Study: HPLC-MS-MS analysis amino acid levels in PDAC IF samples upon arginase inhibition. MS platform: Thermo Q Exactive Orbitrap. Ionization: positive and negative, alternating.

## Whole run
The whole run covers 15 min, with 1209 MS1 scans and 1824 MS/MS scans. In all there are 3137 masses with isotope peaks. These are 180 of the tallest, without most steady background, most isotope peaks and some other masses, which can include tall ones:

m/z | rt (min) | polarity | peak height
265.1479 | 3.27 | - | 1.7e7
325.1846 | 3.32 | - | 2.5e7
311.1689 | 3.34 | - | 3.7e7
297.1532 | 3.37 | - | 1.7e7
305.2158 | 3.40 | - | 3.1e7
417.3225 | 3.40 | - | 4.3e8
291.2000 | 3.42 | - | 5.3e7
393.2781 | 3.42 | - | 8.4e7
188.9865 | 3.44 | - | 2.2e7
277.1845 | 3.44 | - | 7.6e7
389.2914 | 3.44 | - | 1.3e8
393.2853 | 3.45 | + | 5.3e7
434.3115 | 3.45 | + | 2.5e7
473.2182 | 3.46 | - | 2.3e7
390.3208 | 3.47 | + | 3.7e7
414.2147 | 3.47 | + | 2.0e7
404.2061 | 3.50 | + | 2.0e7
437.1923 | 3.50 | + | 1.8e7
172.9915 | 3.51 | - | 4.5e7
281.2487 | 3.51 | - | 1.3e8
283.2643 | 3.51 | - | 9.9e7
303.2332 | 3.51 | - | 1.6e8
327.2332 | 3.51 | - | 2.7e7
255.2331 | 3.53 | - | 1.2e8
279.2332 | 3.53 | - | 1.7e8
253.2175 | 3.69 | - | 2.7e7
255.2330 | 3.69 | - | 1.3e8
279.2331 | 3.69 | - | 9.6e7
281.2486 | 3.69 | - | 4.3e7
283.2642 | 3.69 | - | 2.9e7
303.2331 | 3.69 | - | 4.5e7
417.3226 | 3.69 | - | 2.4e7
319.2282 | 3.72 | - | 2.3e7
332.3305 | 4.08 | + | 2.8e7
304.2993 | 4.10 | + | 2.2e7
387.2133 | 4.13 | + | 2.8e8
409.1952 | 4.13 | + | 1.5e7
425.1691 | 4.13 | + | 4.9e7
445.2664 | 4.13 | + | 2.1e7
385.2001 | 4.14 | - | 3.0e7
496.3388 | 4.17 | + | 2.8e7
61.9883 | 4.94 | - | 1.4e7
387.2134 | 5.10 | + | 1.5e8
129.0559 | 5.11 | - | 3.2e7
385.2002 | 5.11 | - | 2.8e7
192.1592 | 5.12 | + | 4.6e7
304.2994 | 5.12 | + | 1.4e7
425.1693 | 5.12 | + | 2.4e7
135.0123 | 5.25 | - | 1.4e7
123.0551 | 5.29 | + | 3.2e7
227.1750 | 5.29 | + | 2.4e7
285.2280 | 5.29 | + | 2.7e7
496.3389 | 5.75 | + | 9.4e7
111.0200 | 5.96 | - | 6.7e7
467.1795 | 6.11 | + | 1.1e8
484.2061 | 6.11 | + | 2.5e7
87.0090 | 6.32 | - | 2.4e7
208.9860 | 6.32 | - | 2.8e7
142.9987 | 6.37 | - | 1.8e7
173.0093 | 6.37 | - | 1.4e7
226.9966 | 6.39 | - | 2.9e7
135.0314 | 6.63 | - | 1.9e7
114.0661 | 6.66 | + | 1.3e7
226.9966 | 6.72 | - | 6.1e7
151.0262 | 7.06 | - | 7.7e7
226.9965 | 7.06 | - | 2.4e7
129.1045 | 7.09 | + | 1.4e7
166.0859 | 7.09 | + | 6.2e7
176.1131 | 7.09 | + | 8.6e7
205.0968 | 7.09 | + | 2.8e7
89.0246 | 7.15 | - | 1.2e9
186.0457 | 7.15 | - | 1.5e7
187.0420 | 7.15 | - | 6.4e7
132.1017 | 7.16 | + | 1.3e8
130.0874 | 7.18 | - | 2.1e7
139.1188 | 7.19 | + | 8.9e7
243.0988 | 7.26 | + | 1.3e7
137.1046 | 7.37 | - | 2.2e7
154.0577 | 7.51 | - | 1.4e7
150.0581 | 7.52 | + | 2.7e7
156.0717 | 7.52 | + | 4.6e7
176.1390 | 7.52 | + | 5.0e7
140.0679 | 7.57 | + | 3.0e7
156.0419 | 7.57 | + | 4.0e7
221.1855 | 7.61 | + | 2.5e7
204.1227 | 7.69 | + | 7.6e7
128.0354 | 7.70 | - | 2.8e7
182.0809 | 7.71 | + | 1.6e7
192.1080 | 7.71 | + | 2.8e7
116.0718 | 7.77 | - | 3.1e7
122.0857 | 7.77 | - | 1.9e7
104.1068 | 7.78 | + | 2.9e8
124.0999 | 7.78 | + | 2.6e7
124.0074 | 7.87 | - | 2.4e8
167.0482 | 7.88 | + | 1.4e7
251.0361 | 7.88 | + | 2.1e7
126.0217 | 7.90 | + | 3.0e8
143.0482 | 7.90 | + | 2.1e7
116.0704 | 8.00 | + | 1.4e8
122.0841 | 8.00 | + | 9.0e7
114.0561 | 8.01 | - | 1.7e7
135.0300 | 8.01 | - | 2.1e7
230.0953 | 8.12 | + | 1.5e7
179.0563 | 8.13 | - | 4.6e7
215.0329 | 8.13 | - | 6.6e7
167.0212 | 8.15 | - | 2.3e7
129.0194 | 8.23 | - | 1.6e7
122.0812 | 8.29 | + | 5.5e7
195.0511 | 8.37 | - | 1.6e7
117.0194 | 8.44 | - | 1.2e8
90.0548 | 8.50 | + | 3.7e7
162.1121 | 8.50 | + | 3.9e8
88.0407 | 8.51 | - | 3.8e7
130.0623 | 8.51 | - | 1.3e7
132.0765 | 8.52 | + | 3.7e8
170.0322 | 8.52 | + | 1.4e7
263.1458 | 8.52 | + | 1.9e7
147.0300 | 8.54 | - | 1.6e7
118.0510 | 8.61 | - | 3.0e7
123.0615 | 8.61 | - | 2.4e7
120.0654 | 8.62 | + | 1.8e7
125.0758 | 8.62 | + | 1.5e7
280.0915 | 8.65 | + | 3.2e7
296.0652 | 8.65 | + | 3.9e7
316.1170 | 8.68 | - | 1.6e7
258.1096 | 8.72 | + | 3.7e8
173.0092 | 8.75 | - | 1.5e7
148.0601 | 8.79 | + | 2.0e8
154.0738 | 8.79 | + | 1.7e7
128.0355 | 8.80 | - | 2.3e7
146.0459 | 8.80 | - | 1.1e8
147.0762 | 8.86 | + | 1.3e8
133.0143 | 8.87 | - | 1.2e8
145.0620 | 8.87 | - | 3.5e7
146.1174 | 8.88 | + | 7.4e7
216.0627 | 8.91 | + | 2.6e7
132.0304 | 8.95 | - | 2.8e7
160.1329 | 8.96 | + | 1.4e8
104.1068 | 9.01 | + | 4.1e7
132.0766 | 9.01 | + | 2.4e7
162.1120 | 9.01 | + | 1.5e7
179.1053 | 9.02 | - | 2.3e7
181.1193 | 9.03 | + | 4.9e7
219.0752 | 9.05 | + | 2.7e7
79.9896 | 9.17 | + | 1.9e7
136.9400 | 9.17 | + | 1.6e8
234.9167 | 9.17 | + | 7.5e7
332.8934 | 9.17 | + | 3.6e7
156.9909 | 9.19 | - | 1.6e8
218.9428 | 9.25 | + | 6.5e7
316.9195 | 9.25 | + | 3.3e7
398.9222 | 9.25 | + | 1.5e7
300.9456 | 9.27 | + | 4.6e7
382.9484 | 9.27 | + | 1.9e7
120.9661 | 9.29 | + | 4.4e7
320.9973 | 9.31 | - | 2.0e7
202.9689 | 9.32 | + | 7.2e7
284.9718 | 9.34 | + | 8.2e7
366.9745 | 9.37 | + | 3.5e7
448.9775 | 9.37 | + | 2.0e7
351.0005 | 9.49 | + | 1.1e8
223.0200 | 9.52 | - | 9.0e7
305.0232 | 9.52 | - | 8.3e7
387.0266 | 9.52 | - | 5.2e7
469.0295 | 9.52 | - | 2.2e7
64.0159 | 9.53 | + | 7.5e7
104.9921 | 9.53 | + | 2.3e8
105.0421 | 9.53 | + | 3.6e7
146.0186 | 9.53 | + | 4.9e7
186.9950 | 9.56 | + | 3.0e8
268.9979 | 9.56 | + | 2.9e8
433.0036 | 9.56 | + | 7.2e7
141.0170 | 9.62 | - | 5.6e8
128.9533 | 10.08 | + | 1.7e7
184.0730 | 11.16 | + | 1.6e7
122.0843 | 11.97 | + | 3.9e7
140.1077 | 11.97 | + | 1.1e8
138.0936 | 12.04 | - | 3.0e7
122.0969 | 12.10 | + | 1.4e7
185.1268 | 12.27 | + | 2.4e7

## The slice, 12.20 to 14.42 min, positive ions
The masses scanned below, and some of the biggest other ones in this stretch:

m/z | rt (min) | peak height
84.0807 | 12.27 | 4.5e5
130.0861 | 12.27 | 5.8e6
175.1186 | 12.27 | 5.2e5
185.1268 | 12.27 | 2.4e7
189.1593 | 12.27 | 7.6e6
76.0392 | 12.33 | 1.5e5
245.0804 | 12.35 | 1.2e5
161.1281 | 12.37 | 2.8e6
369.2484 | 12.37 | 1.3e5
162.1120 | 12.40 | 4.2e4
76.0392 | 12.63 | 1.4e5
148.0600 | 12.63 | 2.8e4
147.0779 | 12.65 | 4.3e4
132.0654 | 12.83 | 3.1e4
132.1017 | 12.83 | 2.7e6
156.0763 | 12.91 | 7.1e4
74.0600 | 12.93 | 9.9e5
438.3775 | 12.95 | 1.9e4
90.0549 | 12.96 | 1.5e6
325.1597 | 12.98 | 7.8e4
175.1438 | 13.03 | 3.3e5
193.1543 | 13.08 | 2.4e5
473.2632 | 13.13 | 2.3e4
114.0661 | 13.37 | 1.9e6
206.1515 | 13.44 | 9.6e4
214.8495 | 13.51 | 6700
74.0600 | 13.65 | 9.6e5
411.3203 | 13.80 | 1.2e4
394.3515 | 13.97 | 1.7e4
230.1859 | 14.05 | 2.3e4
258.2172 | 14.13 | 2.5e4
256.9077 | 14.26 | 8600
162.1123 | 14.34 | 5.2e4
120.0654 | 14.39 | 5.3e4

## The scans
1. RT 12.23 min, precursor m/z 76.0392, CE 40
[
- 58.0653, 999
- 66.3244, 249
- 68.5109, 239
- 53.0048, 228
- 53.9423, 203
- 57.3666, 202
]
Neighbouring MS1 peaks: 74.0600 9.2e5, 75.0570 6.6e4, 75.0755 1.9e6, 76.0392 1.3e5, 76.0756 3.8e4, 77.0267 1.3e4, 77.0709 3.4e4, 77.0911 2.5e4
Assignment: Tentative composition C2H6NO2+. Some main peaks are unassigned, so the spectrum may be mixed.

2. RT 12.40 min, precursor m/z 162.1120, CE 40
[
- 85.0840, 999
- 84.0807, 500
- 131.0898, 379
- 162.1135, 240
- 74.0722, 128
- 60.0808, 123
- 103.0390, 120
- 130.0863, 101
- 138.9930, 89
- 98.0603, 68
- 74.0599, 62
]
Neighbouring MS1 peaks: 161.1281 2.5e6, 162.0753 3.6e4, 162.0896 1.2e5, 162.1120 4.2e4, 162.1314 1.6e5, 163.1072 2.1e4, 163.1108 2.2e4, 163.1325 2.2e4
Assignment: Tentative composition C7H16NO3+. Some main peaks are unassigned, so the spectrum may be mixed. The spectrum may be mixed.

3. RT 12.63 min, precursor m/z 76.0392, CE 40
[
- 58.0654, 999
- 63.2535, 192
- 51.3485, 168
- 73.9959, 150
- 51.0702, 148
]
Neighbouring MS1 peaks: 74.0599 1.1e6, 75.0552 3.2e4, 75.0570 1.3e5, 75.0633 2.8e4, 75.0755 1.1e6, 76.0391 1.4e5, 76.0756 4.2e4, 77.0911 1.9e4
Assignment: Tentative composition C2H6NO2+. Some main peaks are unassigned, so the spectrum may be mixed.

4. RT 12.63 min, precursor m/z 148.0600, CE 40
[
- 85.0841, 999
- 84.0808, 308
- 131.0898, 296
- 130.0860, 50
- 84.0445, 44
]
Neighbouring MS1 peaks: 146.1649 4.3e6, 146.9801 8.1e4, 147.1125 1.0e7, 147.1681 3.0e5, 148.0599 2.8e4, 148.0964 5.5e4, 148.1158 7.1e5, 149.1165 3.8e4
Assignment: The ion is C5H10NO4+. Some main peaks are unassigned, so the spectrum may be mixed. The spectrum may be mixed.

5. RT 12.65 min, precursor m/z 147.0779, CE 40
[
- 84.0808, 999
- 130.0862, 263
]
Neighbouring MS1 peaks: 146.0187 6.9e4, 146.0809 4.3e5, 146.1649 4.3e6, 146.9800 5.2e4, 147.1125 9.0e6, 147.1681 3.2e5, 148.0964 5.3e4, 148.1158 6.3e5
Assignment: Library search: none. Formula: undetermined. Low-mass fragments fit 84.0808 C5H10N+. The spectrum may be mixed.

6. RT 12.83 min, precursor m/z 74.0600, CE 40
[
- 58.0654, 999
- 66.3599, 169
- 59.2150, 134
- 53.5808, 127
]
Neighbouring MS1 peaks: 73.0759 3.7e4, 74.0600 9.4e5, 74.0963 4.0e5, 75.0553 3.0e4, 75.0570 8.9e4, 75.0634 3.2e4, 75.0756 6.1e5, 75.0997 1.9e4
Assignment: The ion is C3H8NO+. A better scan would help confirm this.

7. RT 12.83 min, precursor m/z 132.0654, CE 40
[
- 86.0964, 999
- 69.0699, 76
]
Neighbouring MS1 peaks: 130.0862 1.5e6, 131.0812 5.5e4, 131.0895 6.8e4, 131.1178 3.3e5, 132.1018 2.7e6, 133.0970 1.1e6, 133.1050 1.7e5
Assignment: The ion is C5H10NO3+. A better scan would help confirm this. Some main peaks are unassigned, so the spectrum may be mixed. The spectrum may be mixed.

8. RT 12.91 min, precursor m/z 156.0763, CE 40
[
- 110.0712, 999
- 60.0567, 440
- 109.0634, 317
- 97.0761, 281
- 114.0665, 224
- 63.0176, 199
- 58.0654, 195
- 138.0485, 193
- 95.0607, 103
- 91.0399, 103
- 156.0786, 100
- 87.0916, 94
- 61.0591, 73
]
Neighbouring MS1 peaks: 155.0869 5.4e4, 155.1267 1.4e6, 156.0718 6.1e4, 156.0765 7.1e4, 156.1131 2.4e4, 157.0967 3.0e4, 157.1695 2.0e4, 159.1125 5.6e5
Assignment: [M+H]+ of C6H9N3O2, probably histidine, NC(Cc1c[nH]cn1)C(=O)O. Estimated probability 0.82. The spectrum may be mixed.
Chance of each structure for C6H9N3O2 [M+H]+:
- histidine, NC(Cc1c[nH]cn1)C(=O)O 0.82
- not listed 0.18

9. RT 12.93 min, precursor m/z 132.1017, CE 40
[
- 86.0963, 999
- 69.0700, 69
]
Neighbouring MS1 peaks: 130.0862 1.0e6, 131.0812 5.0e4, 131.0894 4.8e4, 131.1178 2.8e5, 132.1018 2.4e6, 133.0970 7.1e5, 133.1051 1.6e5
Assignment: [M+H]+ of C6H13NO2; a weak lead is Isoleucine, CCC(C)C(N)C(=O)O or something close to it. Estimated probability 0.53. Class: Carboxylic acids and derivatives.
Chance of each structure for C6H13NO2 [M+H]+:
- Isoleucine, CCC(C)C(N)C(=O)O 0.26
- Leucine, CC(C)CC(N)C(=O)O 0.09
- Norleucine, CCCCC(N)C(=O)O 0.03
- not listed 0.62

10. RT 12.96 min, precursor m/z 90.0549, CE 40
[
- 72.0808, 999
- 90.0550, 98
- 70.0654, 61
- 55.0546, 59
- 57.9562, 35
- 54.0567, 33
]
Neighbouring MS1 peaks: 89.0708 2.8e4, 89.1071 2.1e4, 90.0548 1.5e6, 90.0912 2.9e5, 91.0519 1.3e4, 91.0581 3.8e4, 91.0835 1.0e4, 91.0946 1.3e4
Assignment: The ion is C3H8NO2+. Some main peaks are unassigned, so the spectrum may be mixed.

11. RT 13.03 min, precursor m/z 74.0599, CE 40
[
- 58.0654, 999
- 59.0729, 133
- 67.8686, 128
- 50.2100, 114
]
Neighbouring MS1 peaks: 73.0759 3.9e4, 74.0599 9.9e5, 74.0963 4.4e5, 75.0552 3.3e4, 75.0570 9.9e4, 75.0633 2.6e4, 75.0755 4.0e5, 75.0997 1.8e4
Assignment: The ion is C3H8NO+.

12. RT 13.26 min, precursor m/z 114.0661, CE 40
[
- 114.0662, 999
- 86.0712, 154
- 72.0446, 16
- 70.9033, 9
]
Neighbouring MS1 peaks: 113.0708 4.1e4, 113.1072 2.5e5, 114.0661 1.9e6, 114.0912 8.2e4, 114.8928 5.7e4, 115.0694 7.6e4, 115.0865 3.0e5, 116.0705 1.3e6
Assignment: Ion C4H8N3O+, likely [M+H]+ of C4H7N3O; structure open. Estimated probability 0.84.
Chance of each structure for C4H7N3O [M+H]+:
- Creatinine, CN1CC(=O)NC1=N 0.27
- not listed 0.73

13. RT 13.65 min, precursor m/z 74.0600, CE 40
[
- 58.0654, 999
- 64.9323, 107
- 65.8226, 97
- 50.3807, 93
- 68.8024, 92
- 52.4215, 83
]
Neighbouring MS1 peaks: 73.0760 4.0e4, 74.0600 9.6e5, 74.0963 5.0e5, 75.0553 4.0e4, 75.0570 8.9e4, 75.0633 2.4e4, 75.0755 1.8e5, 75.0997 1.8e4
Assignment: The ion is C3H8NO+. A better scan would help confirm this.

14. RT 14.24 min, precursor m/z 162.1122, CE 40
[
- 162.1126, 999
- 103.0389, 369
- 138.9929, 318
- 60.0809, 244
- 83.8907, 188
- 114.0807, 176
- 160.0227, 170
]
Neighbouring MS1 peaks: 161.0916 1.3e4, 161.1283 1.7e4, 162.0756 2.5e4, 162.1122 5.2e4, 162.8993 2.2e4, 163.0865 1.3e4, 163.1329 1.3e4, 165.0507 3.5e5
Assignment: The ion is C7H16NO3+.

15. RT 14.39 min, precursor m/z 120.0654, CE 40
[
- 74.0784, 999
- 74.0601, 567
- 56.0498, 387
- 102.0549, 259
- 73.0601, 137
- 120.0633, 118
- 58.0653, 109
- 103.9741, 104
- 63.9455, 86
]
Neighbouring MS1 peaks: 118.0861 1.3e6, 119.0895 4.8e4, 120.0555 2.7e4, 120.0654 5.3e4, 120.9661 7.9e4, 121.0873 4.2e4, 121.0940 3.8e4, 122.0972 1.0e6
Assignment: The ion is C4H10NO3+. Estimated probability 0.99. Class: Carboxylic acids and derivatives. The spectrum may be mixed.

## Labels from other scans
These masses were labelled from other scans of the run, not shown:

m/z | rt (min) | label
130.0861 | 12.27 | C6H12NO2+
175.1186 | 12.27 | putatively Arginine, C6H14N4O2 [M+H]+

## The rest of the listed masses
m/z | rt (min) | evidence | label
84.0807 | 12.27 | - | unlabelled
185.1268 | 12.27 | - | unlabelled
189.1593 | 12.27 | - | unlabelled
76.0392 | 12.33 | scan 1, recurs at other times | tentatively C2H6NO2+ (the spectrum may be mixed) (perhaps background, or a peak's tail)
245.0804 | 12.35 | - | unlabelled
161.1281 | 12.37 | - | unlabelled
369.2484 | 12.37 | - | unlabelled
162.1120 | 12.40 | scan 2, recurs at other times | tentatively C7H16NO3+ (the spectrum may be mixed) (perhaps background, or a peak's tail)
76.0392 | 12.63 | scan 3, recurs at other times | tentatively C2H6NO2+ (the spectrum may be mixed) (perhaps background, or a peak's tail)
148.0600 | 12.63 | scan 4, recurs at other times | probably C5H10NO4+ (the spectrum may be mixed) (perhaps background, or a peak's tail)
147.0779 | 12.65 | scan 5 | unlabelled
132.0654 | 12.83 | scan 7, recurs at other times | probably C5H10NO3+ (the spectrum may be mixed) (perhaps background, or a peak's tail)
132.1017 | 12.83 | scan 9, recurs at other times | tentatively Isoleucine or an isomer, C6H13NO2 [M+H]+ (perhaps background, or a peak's tail)
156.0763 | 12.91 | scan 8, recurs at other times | likely histidine, C6H9N3O2 [M+H]+ (the spectrum may be mixed) (perhaps background, or a peak's tail)
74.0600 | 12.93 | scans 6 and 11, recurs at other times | probably C3H8NO+ (perhaps background, or a peak's tail)
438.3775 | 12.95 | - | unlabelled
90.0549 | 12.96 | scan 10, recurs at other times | probably C3H8NO2+ (the spectrum may be mixed) (perhaps background, or a peak's tail)
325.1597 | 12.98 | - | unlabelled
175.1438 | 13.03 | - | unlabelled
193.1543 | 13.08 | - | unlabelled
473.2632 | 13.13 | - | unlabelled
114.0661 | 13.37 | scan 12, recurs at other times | probably C4H7N3O [M+H]+ (perhaps background, or a peak's tail)
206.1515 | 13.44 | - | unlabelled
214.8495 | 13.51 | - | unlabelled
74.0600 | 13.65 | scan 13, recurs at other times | probably C3H8NO+ (perhaps background, or a peak's tail)
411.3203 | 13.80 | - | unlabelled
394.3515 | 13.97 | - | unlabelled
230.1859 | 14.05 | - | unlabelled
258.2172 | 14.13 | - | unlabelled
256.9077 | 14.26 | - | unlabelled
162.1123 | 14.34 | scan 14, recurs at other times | probably C7H16NO3+ (perhaps background, or a peak's tail)
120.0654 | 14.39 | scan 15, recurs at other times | C4H10NO3+ (the spectrum may be mixed) (perhaps background, or a peak's tail)